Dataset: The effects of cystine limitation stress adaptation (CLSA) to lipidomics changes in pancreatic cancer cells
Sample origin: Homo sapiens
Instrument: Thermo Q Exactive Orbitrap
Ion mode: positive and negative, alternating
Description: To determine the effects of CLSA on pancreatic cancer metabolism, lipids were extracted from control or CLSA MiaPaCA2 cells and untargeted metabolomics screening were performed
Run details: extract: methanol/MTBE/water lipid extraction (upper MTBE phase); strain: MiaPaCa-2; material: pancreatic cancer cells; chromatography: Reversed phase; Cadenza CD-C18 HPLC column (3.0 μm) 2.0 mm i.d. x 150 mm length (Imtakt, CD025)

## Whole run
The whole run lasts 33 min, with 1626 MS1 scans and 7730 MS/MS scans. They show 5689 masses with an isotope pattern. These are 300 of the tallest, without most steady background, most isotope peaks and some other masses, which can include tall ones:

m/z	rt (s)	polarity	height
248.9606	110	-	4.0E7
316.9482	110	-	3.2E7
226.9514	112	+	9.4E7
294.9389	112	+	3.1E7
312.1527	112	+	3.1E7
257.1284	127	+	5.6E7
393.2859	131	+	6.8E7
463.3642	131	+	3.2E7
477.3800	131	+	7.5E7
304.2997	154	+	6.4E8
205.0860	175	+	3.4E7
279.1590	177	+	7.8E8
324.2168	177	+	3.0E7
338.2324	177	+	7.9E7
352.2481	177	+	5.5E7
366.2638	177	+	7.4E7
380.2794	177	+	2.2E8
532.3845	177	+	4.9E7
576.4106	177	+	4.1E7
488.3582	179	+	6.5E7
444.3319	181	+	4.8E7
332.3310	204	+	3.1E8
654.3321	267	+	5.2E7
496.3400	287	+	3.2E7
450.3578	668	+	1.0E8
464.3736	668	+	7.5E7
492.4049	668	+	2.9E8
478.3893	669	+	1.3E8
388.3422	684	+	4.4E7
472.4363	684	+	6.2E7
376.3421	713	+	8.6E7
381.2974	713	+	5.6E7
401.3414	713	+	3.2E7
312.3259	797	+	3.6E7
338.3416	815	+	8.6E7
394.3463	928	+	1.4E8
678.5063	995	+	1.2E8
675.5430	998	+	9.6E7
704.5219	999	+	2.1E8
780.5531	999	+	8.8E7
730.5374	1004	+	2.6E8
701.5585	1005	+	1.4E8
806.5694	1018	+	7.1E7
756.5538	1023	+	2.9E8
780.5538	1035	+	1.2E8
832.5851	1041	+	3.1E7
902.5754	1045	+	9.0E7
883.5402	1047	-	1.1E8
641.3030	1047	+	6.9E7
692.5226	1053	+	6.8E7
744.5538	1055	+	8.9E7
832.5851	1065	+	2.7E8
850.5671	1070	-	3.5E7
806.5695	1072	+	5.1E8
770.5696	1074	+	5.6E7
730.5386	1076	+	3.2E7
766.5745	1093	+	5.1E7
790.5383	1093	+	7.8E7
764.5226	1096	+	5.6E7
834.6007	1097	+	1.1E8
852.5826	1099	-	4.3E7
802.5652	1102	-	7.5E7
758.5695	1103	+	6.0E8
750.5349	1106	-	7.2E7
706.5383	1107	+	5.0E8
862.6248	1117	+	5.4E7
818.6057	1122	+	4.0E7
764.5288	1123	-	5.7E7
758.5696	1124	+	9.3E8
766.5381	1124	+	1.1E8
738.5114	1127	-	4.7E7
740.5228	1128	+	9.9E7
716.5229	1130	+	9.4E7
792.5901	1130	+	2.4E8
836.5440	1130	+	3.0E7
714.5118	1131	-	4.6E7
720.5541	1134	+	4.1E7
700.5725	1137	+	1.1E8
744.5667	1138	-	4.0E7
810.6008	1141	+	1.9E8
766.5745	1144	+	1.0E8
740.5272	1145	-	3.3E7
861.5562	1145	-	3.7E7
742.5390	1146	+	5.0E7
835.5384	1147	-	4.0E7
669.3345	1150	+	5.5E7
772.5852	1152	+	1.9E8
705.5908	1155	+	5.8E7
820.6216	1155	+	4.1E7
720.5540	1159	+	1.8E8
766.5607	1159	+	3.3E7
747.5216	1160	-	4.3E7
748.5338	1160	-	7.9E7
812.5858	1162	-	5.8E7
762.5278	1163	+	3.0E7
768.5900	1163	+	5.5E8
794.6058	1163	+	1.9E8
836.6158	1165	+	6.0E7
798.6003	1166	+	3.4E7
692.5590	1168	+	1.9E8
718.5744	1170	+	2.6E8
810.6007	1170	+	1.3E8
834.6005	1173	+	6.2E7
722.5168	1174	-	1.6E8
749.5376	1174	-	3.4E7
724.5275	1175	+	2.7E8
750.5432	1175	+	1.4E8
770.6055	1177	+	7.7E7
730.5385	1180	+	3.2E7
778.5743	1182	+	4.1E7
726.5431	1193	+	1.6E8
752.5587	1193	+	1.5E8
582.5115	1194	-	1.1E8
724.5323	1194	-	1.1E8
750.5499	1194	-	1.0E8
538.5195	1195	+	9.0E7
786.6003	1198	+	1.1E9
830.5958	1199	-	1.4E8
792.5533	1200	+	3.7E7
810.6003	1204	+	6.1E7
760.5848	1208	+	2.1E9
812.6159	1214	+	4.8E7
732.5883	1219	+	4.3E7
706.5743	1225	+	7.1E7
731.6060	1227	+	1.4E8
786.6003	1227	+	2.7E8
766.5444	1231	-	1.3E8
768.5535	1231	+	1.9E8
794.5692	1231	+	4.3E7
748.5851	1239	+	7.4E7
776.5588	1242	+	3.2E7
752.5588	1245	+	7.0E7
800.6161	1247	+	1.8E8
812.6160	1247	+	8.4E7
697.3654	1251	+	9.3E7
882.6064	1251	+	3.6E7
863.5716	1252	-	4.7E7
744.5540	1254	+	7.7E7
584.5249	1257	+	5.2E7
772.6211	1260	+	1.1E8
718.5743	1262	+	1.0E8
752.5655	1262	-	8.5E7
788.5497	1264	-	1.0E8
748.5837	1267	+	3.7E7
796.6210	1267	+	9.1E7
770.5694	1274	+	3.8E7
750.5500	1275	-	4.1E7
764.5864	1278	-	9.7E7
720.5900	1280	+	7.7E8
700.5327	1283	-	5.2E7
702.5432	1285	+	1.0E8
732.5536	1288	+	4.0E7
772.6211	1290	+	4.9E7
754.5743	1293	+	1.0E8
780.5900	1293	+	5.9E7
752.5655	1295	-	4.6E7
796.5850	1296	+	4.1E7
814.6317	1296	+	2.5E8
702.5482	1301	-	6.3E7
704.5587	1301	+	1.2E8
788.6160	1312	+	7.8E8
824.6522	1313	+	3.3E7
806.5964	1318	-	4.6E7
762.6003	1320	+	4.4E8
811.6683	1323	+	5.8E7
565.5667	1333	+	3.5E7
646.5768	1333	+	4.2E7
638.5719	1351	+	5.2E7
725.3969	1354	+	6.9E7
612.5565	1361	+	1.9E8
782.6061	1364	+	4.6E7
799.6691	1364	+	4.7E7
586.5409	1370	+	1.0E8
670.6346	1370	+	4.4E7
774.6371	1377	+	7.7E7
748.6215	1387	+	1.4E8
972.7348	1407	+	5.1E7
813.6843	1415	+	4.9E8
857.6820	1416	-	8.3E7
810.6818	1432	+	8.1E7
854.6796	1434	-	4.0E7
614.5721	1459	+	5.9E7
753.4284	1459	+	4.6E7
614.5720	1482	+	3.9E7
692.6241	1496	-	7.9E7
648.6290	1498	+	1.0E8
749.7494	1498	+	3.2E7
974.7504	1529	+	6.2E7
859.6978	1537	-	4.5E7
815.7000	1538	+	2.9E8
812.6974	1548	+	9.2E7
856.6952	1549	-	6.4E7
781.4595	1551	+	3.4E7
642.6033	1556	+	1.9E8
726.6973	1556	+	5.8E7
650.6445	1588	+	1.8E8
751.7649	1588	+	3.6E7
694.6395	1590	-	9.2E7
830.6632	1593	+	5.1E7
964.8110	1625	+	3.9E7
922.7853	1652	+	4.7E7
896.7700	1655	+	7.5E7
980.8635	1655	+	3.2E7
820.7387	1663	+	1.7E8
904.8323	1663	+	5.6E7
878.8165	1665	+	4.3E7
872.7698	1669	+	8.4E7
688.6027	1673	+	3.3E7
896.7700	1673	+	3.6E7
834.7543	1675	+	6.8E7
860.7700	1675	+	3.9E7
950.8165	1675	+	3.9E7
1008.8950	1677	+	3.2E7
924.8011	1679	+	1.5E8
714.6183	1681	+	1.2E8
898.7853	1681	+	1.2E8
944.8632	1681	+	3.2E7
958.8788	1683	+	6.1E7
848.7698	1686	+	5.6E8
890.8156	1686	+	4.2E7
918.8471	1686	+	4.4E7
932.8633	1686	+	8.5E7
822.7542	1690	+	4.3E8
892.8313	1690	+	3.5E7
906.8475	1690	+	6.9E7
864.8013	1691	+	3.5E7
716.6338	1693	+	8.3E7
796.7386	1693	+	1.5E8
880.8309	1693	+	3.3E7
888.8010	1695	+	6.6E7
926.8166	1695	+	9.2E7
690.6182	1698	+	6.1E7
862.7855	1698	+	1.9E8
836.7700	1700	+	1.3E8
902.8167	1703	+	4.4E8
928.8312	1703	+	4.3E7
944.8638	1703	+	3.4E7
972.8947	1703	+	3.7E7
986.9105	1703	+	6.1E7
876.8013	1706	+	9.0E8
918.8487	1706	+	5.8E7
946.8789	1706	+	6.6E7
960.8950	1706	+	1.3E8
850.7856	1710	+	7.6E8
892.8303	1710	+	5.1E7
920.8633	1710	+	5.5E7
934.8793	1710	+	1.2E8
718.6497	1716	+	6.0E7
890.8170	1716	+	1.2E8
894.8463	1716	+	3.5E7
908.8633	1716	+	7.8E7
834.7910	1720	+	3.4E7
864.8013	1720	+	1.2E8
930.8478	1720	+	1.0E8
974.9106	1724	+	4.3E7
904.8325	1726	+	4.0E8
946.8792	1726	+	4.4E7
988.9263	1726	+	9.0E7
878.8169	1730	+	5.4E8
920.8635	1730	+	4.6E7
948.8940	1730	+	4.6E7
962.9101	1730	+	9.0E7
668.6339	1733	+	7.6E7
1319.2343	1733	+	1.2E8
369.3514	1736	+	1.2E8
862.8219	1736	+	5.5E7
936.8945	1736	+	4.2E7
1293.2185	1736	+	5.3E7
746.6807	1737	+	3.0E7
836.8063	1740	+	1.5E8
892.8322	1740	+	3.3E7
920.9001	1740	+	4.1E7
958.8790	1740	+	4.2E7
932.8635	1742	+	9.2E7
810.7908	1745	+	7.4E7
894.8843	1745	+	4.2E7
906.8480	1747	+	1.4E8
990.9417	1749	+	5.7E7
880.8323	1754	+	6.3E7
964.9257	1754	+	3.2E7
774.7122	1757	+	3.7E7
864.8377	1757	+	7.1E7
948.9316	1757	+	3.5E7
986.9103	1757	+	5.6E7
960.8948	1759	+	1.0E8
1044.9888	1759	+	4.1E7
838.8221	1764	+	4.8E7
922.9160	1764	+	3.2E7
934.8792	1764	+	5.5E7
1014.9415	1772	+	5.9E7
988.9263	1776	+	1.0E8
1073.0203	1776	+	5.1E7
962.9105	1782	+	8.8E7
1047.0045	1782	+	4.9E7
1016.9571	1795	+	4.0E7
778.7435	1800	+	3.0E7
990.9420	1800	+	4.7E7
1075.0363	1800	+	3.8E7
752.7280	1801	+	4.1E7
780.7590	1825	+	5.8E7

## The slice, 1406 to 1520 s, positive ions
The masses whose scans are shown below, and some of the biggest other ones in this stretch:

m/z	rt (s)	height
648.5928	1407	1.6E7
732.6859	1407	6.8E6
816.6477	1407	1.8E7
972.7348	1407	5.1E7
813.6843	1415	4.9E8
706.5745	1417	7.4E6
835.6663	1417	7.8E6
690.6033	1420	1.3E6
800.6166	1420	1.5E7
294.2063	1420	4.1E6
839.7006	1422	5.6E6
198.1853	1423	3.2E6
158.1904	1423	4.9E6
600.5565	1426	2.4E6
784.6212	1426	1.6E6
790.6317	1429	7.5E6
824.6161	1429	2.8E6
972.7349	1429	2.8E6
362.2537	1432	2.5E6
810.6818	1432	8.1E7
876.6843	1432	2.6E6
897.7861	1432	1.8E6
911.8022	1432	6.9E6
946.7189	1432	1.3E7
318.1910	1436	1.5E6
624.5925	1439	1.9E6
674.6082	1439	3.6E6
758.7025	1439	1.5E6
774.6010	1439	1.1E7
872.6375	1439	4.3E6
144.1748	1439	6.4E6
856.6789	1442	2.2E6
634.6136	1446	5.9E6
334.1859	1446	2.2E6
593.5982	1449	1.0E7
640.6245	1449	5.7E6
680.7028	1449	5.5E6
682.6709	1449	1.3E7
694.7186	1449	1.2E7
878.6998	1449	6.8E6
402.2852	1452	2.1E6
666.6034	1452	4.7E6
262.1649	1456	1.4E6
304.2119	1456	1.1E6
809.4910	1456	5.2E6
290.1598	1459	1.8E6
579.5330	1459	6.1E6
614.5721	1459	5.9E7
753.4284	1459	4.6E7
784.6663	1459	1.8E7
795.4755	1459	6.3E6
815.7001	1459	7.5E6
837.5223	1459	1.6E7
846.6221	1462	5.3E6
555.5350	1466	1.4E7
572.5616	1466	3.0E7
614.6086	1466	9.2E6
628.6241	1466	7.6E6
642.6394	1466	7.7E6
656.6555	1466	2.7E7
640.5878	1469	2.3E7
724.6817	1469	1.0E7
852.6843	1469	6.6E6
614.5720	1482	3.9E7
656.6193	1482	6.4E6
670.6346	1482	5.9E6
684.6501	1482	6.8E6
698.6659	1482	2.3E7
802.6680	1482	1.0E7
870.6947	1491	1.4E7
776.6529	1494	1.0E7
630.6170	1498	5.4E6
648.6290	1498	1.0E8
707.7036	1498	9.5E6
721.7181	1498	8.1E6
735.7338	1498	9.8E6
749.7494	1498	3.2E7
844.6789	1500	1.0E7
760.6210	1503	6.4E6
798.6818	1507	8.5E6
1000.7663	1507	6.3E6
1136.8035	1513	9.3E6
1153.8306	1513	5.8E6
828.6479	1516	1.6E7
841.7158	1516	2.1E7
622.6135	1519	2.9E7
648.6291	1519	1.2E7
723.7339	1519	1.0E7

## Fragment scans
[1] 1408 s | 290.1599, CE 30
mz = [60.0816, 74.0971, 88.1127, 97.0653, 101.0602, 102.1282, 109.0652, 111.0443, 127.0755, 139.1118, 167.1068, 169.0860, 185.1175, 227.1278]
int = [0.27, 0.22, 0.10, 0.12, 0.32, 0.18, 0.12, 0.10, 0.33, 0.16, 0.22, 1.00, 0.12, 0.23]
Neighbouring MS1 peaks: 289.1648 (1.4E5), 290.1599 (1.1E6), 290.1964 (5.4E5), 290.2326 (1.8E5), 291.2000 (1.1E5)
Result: Composition C13H24NO6+; not identified further.
Assigned peaks:
- 227.1278 C12H19O4+ (loss of CH5NO2)
- 185.1175 C10H17O3+ (loss of C3H7NO3)
- 169.0860 C9H13O3+ (loss of C4H11NO3)
- 167.1068 C10H15O2+ (loss of C3H9NO4)
- 139.1118 C9H15O+ (loss of C4H9NO5)
- 127.0755 C7H11O2+ (loss of C6H13NO4)
- 111.0443 C6H7O2+ (loss of C7H17NO4)
- 109.0652 C7H9O+ (loss of C6H15NO5)
- 101.0602 C5H9O2+ (loss of C8H15NO4)
- 97.0653 C6H9O+ (loss of C7H15NO5)

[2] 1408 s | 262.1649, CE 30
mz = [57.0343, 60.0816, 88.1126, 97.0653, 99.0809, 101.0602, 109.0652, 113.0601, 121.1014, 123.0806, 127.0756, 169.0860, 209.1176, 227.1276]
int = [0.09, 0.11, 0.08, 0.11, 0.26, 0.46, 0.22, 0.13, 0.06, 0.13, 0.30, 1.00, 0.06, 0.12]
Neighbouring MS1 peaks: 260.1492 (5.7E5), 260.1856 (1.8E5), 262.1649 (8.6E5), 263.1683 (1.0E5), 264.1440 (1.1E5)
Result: Likely formula C12H20O5 ([M+NH4]+, ion C12H24NO5+).
Assigned peaks:
- 227.1276 C12H19O4+ (loss of H2O + NH3)
- 209.1176 C12H17O3+ (loss of 2 H2O + NH3)
- 169.0860 C9H13O3+
- 127.0756 C7H11O2+ (loss of C5H13NO3)
- 123.0806 C8H11O+
- 121.1014 C9H13+
- 113.0601 C6H9O2+ (loss of C6H15NO3)
- 109.0652 C7H9O+
- 101.0602 C5H9O2+ (loss of C7H15NO3)
- 99.0809 C6H11O+ (loss of C6H13NO4)
- 97.0653 C6H9O+ (loss of C6H15NO4)
- 57.0343 C3H5O+

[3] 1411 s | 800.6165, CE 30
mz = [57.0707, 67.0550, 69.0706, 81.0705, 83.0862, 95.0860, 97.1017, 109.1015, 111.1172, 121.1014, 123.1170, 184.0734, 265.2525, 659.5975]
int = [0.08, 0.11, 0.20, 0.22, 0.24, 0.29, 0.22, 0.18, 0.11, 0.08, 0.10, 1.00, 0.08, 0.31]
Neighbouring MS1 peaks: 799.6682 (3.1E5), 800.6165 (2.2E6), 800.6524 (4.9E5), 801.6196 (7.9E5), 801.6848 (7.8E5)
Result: Composition C45H87NO8P+; not identified further. Likely class: Glycerophospholipids.
Assigned peaks:
- 659.5975 C43H79O4+ (loss of C2H8NO4P)
- 265.2525 C18H33O+
- 184.0734 C5H15NO4P+
- 123.1170 C9H15+
- 121.1014 C9H13+
- 111.1172 C8H15+
- 109.1015 C8H13+
- 97.1017 C7H13+
- 95.0860 C7H11+
- 83.0862 C6H11+
- 81.0705 C6H9+
- 69.0706 C5H9+
- 67.0550 C5H7+
- 57.0707 C4H9+

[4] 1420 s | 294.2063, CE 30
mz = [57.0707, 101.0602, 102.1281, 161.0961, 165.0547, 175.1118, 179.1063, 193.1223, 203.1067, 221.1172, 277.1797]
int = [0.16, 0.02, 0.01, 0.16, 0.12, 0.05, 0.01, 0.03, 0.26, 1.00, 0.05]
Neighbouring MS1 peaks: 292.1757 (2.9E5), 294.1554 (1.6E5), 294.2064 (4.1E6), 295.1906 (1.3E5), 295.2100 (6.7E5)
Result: Composition C17H28NO3+; not identified further. Likely class: Benzene and substituted derivatives.
Assigned peaks:
- 277.1797 C17H25O3+ (loss of NH3)
- 221.1172 C13H17O3+ (loss of C4H11N)
- 175.1118 C12H15O+ (loss of C5H13NO2)
- 165.0547 C9H9O3+ (loss of C8H19N)
- 161.0961 C11H13O+ (loss of C6H15NO2)
- 57.0707 C4H9+

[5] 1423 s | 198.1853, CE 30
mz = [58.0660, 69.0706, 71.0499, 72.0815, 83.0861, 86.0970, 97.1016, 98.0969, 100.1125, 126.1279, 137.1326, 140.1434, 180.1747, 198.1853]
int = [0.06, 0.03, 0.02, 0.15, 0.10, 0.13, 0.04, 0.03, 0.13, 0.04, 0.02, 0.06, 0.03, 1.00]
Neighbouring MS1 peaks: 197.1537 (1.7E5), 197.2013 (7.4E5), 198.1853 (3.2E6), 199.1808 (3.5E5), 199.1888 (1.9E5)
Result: Likely formula C12H23NO ([M+H]+, ion C12H24NO+).
Assigned peaks:
- 198.1853 C12H24NO+ precursor
- 180.1747 C12H22N+ (loss of H2O)
- 140.1434 C9H18N+ (loss of C3H6O)
- 137.1326 C10H17+ (loss of C2H7NO)
- 126.1279 C8H16N+ (loss of C4H8O)
- 100.1125 C6H14N+ (loss of C6H10O)
- 98.0969 C6H12N+ (loss of C6H12O)
- 97.1016 C7H13+ (loss of C5H11NO)
- 86.0970 C5H12N+ (loss of C7H12O)
- 83.0861 C6H11+ (loss of C6H13NO)
- 72.0815 C4H10N+ (loss of C8H14O)
- 71.0499 C4H7O+ (loss of C8H17N)
- 69.0706 C5H9+ (loss of C7H15NO)
- 58.0660 C3H8N+ (loss of C9H16O)

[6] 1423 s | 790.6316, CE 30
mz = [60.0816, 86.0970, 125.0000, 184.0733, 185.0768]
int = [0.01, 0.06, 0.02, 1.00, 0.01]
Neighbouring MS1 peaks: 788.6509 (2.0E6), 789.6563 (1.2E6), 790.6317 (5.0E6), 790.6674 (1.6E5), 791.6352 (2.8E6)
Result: [M+H]+ of PC 36:0, C44H88NO8P (rule-based lipid annotation). Sum composition; the individual chains are not resolved.
Assigned peaks:
- 184.0733 C5H15NO4P+
- 86.0970 C5H12N+

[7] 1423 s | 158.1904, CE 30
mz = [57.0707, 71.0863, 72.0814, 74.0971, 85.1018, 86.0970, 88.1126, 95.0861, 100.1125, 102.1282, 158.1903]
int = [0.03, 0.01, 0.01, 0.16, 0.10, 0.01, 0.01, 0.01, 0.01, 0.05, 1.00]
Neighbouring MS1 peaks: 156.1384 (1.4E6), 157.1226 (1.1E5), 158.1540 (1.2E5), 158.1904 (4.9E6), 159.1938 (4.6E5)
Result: Likely formula C10H23N ([M+H]+, ion C10H24N+). Likely class: Organonitrogen compounds.
Assigned peaks:
- 158.1903 C10H24N+ precursor
- 102.1282 C6H16N+ (loss of C4H8)
- 100.1125 C6H14N+ (loss of C4H10)
- 86.0970 C5H12N+ (loss of C5H12)
- 85.1018 C6H13+ (loss of C4H11N)
- 74.0971 C4H12N+ (loss of C6H12)
- 72.0814 C4H10N+ (loss of C6H14)
- 57.0707 C4H9+ (loss of C6H15N)
Possible structures for C10H23N [M+H]+ (probability):
- N-butyl-3-methylpentan-2-amine, CCCCNC(C)C(C)CC 9%
- N-butan-2-yl-3-methylpentan-2-amine, CCC(C)NC(C)C(C)CC 8%
- other 83%

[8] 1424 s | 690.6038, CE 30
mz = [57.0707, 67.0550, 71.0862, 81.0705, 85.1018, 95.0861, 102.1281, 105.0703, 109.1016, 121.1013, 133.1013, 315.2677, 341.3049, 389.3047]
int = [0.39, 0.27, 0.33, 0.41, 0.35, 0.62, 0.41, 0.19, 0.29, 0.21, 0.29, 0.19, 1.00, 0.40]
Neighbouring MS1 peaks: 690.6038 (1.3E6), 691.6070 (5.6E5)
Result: Composition C43H80NO5+; not identified further. Likely class: Glycerolipids.
Assigned peaks:
- 389.3047 C25H41O3+
- 341.3049 C21H41O3+
- 315.2677 C22H35O+
- 133.1013 C10H13+
- 121.1013 C9H13+
- 109.1016 C8H13+
- 105.0703 C8H9+
- 95.0861 C7H11+
- 85.1018 C6H13+
- 81.0705 C6H9+
- 71.0862 C5H11+
- 67.0550 C5H7+
- 57.0707 C4H9+

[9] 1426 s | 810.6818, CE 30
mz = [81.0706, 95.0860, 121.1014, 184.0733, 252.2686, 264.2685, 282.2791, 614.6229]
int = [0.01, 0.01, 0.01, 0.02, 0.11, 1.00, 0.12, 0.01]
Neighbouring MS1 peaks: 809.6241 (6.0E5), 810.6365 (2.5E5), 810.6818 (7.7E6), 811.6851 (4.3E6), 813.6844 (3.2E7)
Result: hexosylceramide; HexCer 18:1;O2/24:1; C48H91NO8; [M+H]+. Double-bond positions are not determined.
Assigned peaks:
- 282.2791 C18H36NO+
- 264.2685 C18H34N+
- 252.2686 C17H34N+

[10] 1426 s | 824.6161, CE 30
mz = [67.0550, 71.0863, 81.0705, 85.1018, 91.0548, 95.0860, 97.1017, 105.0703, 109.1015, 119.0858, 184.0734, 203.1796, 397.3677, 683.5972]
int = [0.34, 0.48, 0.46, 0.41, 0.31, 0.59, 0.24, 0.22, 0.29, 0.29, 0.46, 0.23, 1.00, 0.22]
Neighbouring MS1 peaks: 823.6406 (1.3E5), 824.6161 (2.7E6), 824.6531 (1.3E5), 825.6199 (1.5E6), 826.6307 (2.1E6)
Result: Composition C47H87NO8P+; not identified further. Likely class: Glycerophospholipids.
Assigned peaks:
- 683.5972 C45H79O4+ (loss of C2H8NO4P)
- 397.3677 C25H49O3+
- 203.1796 C15H23+
- 184.0734 C5H15NO4P+
- 119.0858 C9H11+
- 109.1015 C8H13+
- 105.0703 C8H9+
- 97.1017 C7H13+
- 95.0860 C7H11+
- 91.0548 C7H7+
- 85.1018 C6H13+
- 81.0705 C6H9+
- 71.0863 C5H11+
- 67.0550 C5H7+

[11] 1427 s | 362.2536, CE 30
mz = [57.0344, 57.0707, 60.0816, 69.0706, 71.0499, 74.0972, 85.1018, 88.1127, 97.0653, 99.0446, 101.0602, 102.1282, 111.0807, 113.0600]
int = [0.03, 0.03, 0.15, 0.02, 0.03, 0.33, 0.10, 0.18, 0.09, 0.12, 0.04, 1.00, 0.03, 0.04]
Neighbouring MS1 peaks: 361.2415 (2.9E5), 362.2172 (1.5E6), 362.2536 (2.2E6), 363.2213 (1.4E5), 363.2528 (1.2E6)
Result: Composition C18H36NO6+; not identified further.
Assigned peaks:
- 99.0446 C5H7O2+
- 97.0653 C6H9O+
- 85.1018 C6H13+

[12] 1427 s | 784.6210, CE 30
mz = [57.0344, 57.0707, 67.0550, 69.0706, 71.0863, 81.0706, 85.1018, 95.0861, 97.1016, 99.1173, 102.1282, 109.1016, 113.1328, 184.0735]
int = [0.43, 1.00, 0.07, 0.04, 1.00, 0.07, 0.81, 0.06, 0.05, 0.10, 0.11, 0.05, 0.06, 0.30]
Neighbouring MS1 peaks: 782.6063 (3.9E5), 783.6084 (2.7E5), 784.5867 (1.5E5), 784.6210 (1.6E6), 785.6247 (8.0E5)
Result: Composition C45H87NO7P+; not identified further. Likely class: Glycerophospholipids.
Assigned peaks:
- 184.0735 C5H15NO4P+
- 113.1328 C8H17+
- 109.1016 C8H13+
- 102.1282 C6H16N+
- 99.1173 C7H15+
- 97.1016 C7H13+
- 95.0861 C7H11+
- 85.1018 C6H13+
- 81.0706 C6H9+
- 71.0863 C5H11+
- 69.0706 C5H9+
- 67.0550 C5H7+
- 57.0707 C4H9+
- 57.0344 C3H5O+

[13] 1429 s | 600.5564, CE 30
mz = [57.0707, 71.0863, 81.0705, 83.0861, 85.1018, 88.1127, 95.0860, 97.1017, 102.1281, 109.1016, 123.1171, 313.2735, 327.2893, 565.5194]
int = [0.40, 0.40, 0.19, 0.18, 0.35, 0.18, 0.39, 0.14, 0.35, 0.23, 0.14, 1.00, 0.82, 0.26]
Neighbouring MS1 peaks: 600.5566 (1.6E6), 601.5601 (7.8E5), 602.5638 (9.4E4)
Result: Composition C36H74NO5+; not identified further. Likely class: Glycerolipids.
Assigned peaks:
- 565.5194 C36H69O4+ (loss of H2O + NH3)
- 327.2893 C20H39O3+
- 313.2735 C19H37O3+
- 123.1171 C9H15+
- 109.1016 C8H13+
- 97.1017 C7H13+
- 95.0860 C7H11+
- 85.1018 C6H13+
- 83.0861 C6H11+
- 81.0705 C6H9+
- 71.0863 C5H11+
- 57.0707 C4H9+

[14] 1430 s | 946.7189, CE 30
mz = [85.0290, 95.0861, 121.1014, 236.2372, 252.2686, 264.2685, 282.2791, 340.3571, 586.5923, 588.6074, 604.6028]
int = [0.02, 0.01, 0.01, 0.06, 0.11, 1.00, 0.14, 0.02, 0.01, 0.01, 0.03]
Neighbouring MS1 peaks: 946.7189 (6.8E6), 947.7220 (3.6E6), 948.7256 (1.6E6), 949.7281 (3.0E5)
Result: Likely formula C52H99NO13 ([M+H]+, ion C52H100NO13+). Likely class: Sphingolipids.
Assigned peaks:
- 282.2791 C18H36NO+
- 264.2685 C18H34N+
- 252.2686 C17H34N+
- 236.2372 C16H30N+

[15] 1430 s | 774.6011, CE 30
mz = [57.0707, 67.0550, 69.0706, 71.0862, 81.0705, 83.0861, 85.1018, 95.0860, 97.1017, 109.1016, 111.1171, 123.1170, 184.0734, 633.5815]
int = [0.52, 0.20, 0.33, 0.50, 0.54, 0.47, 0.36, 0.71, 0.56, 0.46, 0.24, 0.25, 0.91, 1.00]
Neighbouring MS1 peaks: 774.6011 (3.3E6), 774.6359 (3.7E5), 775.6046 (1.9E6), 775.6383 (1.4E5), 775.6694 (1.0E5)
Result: Composition C43H85NO8P+; not identified further. Likely class: Glycerophospholipids.
Assigned peaks:
- 633.5815 C41H77O4+ (loss of C2H8NO4P)
- 184.0734 C5H15NO4P+
- 123.1170 C9H15+
- 111.1171 C8H15+
- 109.1016 C8H13+
- 97.1017 C7H13+
- 95.0860 C7H11+
- 85.1018 C6H13+
- 83.0861 C6H11+
- 81.0705 C6H9+
- 71.0862 C5H11+
- 69.0706 C5H9+
- 67.0550 C5H7+
- 57.0707 C4H9+

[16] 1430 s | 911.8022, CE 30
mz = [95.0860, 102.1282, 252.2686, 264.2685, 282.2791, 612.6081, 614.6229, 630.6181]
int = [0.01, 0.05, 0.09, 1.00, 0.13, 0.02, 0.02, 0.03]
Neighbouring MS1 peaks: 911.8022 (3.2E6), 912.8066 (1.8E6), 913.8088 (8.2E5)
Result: Likely formula C54H103NO8 ([M+NH4]+, ion C54H107N2O8+).
Assigned peaks:
- 282.2791 C18H36NO+
- 264.2685 C18H34N+
- 252.2686 C17H34N+
- 102.1282 C6H16N+

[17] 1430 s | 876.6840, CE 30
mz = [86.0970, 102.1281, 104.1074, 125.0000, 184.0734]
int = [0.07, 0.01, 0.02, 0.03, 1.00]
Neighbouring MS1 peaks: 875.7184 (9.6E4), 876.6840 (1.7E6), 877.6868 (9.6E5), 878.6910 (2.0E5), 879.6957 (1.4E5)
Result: [M+H]+ of PC O-44:6, C52H94NO7P (rule-based lipid annotation). Only the total of carbons and double bonds is known.
Assigned peaks:
- 184.0734 C5H15NO4P+
- 86.0970 C5H12N+

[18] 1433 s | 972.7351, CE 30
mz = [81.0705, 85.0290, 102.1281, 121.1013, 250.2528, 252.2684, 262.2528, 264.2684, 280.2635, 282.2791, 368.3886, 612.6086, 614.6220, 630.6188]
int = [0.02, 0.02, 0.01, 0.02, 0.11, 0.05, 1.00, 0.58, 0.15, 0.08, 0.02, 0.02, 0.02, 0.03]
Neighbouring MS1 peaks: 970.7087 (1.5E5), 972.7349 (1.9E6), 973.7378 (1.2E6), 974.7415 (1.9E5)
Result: [M+H]+ of Hex2Cer 42:2;O2, C54H101NO13.
Assigned peaks:
- 282.2791 C18H36NO+
- 280.2635 C18H34NO+
- 264.2684 C18H34N+
- 262.2528 C18H32N+
- 252.2684 C17H34N+
- 250.2528 C17H32N+

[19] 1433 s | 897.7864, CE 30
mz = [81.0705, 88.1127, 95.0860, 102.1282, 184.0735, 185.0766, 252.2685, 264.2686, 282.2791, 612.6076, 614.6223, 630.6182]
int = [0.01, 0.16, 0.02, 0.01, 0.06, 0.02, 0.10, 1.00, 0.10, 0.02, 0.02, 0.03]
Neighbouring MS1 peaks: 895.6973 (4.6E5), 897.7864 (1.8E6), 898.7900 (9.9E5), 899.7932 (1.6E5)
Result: Likely formula C53H101NO8 ([M+NH4]+, ion C53H105N2O8+).
Assigned peaks:
- 282.2791 C18H36NO+
- 264.2686 C18H34N+
- 252.2685 C17H34N+
- 88.1127 C5H14N+

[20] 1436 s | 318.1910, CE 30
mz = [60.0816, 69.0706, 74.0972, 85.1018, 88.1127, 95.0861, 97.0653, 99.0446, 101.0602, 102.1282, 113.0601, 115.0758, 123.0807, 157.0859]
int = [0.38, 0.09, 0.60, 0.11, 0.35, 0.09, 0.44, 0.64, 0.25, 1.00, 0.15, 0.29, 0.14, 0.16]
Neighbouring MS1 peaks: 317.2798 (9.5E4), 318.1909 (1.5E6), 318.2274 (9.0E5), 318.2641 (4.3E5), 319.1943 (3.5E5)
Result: Composition C15H28NO6+; not identified further.
Assigned peaks:
- 157.0859 C8H13O3+ (loss of C7H15NO3)
- 123.0807 C8H11O+ (loss of C7H17NO5)
- 115.0758 C6H11O2+
- 113.0601 C6H9O2+
- 101.0602 C5H9O2+
- 99.0446 C5H7O2+
- 97.0653 C6H9O+
- 95.0861 C7H11+
- 85.1018 C6H13+
- 69.0706 C5H9+

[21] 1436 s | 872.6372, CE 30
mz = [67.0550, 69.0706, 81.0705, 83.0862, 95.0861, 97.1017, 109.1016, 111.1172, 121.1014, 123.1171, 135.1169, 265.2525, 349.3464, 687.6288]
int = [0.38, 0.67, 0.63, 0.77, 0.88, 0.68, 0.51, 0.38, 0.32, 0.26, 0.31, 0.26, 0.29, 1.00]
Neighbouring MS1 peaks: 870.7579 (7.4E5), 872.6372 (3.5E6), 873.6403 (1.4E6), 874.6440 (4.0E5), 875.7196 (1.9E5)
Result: PS 42:2, C48H90NO10P, [M+H]+; phosphatidylserine by its class-specific fragments. Only the total of carbons and double bonds is known.
Assigned peaks:
- 687.6288 C45H83O4+ (loss of C3H8NO6P)
- 349.3464 C24H45O+
- 265.2525 C18H33O+
- 135.1169 C10H15+
- 123.1171 C9H15+
- 121.1014 C9H13+
- 111.1172 C8H15+
- 109.1016 C8H13+
- 97.1017 C7H13+
- 95.0861 C7H11+
- 83.0862 C6H11+
- 81.0705 C6H9+
- 69.0706 C5H9+
- 67.0550 C5H7+

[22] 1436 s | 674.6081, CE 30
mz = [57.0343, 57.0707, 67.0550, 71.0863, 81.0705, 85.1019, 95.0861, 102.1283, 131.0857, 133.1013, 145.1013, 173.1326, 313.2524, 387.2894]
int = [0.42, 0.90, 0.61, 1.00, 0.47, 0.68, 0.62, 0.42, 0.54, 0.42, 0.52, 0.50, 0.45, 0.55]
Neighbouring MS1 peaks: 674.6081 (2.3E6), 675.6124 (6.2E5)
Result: Composition C43H80NO4+; not identified further. Likely class: Glycerolipids.
Assigned peaks:
- 313.2524 C22H33O+
- 173.1326 C13H17+
- 145.1013 C11H13+
- 133.1013 C10H13+
- 131.0857 C10H11+
- 95.0861 C7H11+
- 85.1019 C6H13+
- 81.0705 C6H9+
- 71.0863 C5H11+
- 67.0550 C5H7+
- 57.0707 C4H9+
- 57.0343 C3H5O+

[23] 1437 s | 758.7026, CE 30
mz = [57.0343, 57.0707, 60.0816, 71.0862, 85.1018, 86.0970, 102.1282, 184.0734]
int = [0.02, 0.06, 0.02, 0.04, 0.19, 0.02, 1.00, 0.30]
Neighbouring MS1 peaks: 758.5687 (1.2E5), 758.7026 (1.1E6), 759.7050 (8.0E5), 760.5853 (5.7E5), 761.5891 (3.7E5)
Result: Low-mass fragments fit 102.1282 C6H16N+, 85.1018 C6H13+.

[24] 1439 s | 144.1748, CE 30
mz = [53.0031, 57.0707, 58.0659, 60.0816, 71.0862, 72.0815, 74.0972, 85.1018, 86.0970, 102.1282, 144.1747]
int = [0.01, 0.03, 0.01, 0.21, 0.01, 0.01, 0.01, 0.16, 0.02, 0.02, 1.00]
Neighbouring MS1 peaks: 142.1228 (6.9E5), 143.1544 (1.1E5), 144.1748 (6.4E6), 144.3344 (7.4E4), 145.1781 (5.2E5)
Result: Likely formula C9H21N ([M+H]+, ion C9H22N+). Likely class: Organonitrogen compounds.
Assigned peaks:
- 144.1747 C9H22N+ precursor
- 102.1282 C6H16N+ (loss of C3H6)
- 86.0970 C5H12N+ (loss of C4H10)
- 85.1018 C6H13+ (loss of C3H9N)
- 72.0815 C4H10N+ (loss of C5H12)
- 60.0816 C3H10N+ (loss of C6H12)
- 57.0707 C4H9+ (loss of C5H13N)

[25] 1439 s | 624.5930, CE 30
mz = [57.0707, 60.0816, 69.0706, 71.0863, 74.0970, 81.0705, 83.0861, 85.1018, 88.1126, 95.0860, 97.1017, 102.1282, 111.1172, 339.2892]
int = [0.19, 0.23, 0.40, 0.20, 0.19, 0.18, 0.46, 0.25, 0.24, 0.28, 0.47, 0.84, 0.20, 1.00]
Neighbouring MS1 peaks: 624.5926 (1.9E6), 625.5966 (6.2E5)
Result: Composition C39H78NO4+; not identified further. Likely class: Glycerolipids.
Assigned peaks:
- 339.2892 C21H39O3+
- 111.1172 C8H15+
- 97.1017 C7H13+
- 95.0860 C7H11+
- 85.1018 C6H13+
- 83.0861 C6H11+
- 81.0705 C6H9+
- 71.0863 C5H11+
- 69.0706 C5H9+
- 57.0707 C4H9+

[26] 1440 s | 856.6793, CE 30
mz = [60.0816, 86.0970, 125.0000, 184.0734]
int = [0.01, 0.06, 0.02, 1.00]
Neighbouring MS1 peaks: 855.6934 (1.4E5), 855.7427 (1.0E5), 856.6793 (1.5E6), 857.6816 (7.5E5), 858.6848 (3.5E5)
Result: Likely formula C49H94NO8P ([M+H]+, ion C49H95NO8P+). Likely class: Glycerophospholipids.
Assigned peaks:
- 184.0734 C5H15NO4P+
- 86.0970 C5H12N+

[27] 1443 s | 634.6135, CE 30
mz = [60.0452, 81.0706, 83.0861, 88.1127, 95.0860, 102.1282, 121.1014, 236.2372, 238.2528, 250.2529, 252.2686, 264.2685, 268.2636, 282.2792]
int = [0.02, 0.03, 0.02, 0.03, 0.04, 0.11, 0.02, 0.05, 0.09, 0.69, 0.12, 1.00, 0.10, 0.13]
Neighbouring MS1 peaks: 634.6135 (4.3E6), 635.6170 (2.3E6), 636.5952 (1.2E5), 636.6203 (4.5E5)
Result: Fragments are those of a ceramide. Mass fits Cer 41:2;O2, C41H79NO3, as [M+H]+. Only the total of carbons and double bonds is known.
Assigned peaks:
- 282.2792 C18H36NO+
- 268.2636 C17H34NO+
- 264.2685 C18H34N+
- 252.2686 C17H34N+
- 250.2529 C17H32N+
- 238.2528 C16H32N+
- 236.2372 C16H30N+
- 102.1282 C6H16N+

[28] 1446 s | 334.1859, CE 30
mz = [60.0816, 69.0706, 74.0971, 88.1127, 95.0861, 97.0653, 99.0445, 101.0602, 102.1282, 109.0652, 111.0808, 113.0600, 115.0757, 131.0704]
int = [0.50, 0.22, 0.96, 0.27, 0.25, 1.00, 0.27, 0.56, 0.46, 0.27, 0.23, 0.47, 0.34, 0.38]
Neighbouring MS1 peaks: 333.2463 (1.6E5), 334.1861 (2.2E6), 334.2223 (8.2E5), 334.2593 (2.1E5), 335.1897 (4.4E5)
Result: Composition C15H28NO7+; not identified further.
Assigned peaks:
- 131.0704 C6H11O3+
- 115.0757 C6H11O2+
- 113.0600 C6H9O2+
- 111.0808 C7H11O+
- 109.0652 C7H9O+
- 101.0602 C5H9O2+
- 99.0445 C5H7O2+
- 97.0653 C6H9O+
- 95.0861 C7H11+
- 69.0706 C5H9+

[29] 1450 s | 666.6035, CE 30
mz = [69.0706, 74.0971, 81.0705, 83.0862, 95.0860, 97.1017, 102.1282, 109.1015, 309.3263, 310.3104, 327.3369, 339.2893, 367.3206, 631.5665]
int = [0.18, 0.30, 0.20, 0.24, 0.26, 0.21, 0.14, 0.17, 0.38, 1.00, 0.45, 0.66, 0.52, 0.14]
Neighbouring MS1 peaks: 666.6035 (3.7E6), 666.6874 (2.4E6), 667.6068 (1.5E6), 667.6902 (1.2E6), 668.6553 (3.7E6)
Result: Composition C41H80NO5+; not identified further. Likely class: Glycerolipids.
Assigned peaks:
- 631.5665 C41H75O4+ (loss of H2O + NH3)
- 367.3206 C23H43O3+
- 339.2893 C21H39O3+
- 310.3104 C20H40NO+
- 109.1015 C8H13+
- 97.1017 C7H13+
- 95.0860 C7H11+
- 83.0862 C6H11+
- 81.0705 C6H9+
- 69.0706 C5H9+

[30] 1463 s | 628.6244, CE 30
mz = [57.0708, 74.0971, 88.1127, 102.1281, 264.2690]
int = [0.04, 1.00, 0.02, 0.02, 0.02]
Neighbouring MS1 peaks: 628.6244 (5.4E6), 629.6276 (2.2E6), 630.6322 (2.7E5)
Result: Low-mass fragments fit 74.0971 C4H12N+. Formula candidates: C39H82NO4+, score 0.85.

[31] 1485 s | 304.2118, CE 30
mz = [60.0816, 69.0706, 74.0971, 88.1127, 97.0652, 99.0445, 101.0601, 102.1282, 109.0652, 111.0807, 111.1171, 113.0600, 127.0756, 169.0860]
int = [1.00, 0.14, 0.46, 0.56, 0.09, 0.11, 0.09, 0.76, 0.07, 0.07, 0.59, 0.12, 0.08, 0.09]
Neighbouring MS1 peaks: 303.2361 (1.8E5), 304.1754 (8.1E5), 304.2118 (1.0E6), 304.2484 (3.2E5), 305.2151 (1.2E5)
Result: Tentative composition C15H30NO5+. This spectrum alone may not be enough to confirm it. The spectrum may be mixed.
Assigned peaks:
- 127.0756 C7H11O2+ (loss of C8H19NO3)
- 113.0600 C6H9O2+ (loss of C9H21NO3)
- 111.1171 C8H15+ (loss of C7H15NO5)
- 111.0807 C7H11O+ (loss of C8H19NO4)
- 109.0652 C7H9O+
- 101.0601 C5H9O2+
- 99.0445 C5H7O2+
- 97.0652 C6H9O+
- 69.0706 C5H9+

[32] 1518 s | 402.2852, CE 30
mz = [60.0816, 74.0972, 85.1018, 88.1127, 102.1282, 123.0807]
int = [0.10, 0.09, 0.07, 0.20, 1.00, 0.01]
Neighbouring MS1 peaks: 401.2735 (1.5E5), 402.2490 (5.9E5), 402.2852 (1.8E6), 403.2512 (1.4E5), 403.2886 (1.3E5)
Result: Tentative composition C21H40NO6+.
Assigned peaks:
- 102.1282 C6H16N+
- 88.1127 C5H14N+
- 85.1018 C6H13+
- 74.0972 C4H12N+
- 60.0816 C3H10N+

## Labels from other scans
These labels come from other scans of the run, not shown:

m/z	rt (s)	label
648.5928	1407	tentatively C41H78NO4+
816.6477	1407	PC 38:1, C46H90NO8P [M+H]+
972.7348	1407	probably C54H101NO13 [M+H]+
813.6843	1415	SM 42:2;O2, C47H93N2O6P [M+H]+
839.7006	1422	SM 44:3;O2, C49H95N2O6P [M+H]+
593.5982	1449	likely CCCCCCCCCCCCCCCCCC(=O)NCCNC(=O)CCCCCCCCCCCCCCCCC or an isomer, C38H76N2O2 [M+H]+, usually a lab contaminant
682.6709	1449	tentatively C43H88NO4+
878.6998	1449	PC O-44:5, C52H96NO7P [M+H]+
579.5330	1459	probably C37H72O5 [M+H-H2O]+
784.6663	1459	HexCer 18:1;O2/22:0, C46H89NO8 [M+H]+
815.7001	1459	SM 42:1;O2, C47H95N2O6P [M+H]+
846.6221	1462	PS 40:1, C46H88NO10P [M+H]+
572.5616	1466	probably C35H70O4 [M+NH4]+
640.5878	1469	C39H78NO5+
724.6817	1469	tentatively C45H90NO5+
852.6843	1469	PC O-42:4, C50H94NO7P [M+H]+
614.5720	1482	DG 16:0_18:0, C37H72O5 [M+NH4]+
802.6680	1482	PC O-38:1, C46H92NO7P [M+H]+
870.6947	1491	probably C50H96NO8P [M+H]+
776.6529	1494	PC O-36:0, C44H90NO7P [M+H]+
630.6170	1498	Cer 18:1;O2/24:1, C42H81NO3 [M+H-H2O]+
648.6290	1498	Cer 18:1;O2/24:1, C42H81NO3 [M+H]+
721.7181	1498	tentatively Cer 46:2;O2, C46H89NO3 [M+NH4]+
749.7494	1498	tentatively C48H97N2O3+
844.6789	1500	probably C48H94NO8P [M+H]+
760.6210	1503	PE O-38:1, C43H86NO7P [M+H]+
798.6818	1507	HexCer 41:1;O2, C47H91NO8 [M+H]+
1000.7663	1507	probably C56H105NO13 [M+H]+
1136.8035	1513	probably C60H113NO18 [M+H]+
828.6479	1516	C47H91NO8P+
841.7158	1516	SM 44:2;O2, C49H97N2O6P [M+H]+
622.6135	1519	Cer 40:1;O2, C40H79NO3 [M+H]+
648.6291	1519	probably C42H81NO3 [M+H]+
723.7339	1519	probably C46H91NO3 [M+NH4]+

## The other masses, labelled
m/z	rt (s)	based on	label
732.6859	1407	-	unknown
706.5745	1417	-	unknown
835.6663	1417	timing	probably [M+Na]+ of the molecule that gives 813.6843 (SM 42:2;O2)
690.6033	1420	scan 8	C43H80NO5+
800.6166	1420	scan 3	C45H87NO8P+
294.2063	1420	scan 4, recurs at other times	C17H28NO3+ (perhaps background, or a peak's tail)
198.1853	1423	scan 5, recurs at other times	probably C12H23NO [M+H]+ (perhaps background, or a peak's tail)
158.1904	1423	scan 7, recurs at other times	probably C10H23N [M+H]+ (perhaps background, or a peak's tail)
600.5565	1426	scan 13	C36H74NO5+
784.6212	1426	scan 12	C45H87NO7P+
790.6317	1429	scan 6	PC 36:0, C44H88NO8P [M+H]+
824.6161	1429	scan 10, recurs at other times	C47H87NO8P+ (perhaps background, or a peak's tail)
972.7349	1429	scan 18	Hex2Cer 42:2;O2, C54H101NO13 [M+H]+
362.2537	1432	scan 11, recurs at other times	C18H36NO6+ (perhaps background, or a peak's tail)
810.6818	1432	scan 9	HexCer 18:1;O2/24:1, C48H91NO8 [M+H]+
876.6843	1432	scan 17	PC O-44:6, C52H94NO7P [M+H]+
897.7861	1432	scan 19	probably C53H101NO8 [M+NH4]+
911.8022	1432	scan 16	probably C54H103NO8 [M+NH4]+
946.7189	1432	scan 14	probably C52H99NO13 [M+H]+
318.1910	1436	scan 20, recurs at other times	C15H28NO6+ (perhaps background, or a peak's tail)
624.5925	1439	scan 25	C39H78NO4+
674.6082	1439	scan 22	C43H80NO4+
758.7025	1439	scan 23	unknown
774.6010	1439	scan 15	C43H85NO8P+
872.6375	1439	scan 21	PS 42:2, C48H90NO10P [M+H]+
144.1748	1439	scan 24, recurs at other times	probably C9H21N [M+H]+ (perhaps background, or a peak's tail)
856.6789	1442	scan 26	probably C49H94NO8P [M+H]+
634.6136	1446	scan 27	Cer 41:2;O2, C41H79NO3 [M+H]+
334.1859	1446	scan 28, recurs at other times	C15H28NO7+ (perhaps background, or a peak's tail)
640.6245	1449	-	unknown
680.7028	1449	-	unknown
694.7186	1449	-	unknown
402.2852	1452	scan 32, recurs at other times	tentatively C21H40NO6+ (perhaps background, or a peak's tail)
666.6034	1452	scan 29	C41H80NO5+
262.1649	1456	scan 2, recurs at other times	probably C12H20O5 [M+NH4]+ (perhaps background, or a peak's tail)
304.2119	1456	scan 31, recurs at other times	tentatively C15H30NO5+ (the spectrum may be mixed) (perhaps background, or a peak's tail)
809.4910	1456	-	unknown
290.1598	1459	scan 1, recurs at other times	C13H24NO6+ (perhaps background, or a peak's tail)
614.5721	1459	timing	probably [M+NH4]+ of the molecule that gives 579.5330 (C37H72O5)
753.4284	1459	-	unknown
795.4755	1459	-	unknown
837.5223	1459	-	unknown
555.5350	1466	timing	probably [M+H]+ of the molecule that gives 572.5616 (C35H70O4)
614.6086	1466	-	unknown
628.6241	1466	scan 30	unknown
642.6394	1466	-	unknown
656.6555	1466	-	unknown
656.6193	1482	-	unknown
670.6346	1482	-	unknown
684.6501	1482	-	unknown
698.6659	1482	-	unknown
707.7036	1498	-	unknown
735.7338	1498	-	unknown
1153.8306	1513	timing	probably [M+NH4]+ of the molecule that gives 1136.8035 (C60H113NO18)

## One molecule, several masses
- At 1415 s, 2 masses probably come from one molecule, SM 42:2;O2 (C47H93N2O6P): 813.6843 [M+H]+ and 835.6663 [M+Na]+.
- At 1459 s, 2 masses probably come from one molecule, C37H72O5: 579.5330 [M+H-H2O]+ and 614.5721 [M+NH4]+.
- At 1466 s, 2 masses probably come from one molecule, C35H70O4: 572.5616 [M+NH4]+ and 555.5350 [M+H]+.
- At 1513 s, 2 masses probably come from one molecule, C60H113NO18: 1136.8035 [M+H]+ and 1153.8306 [M+NH4]+.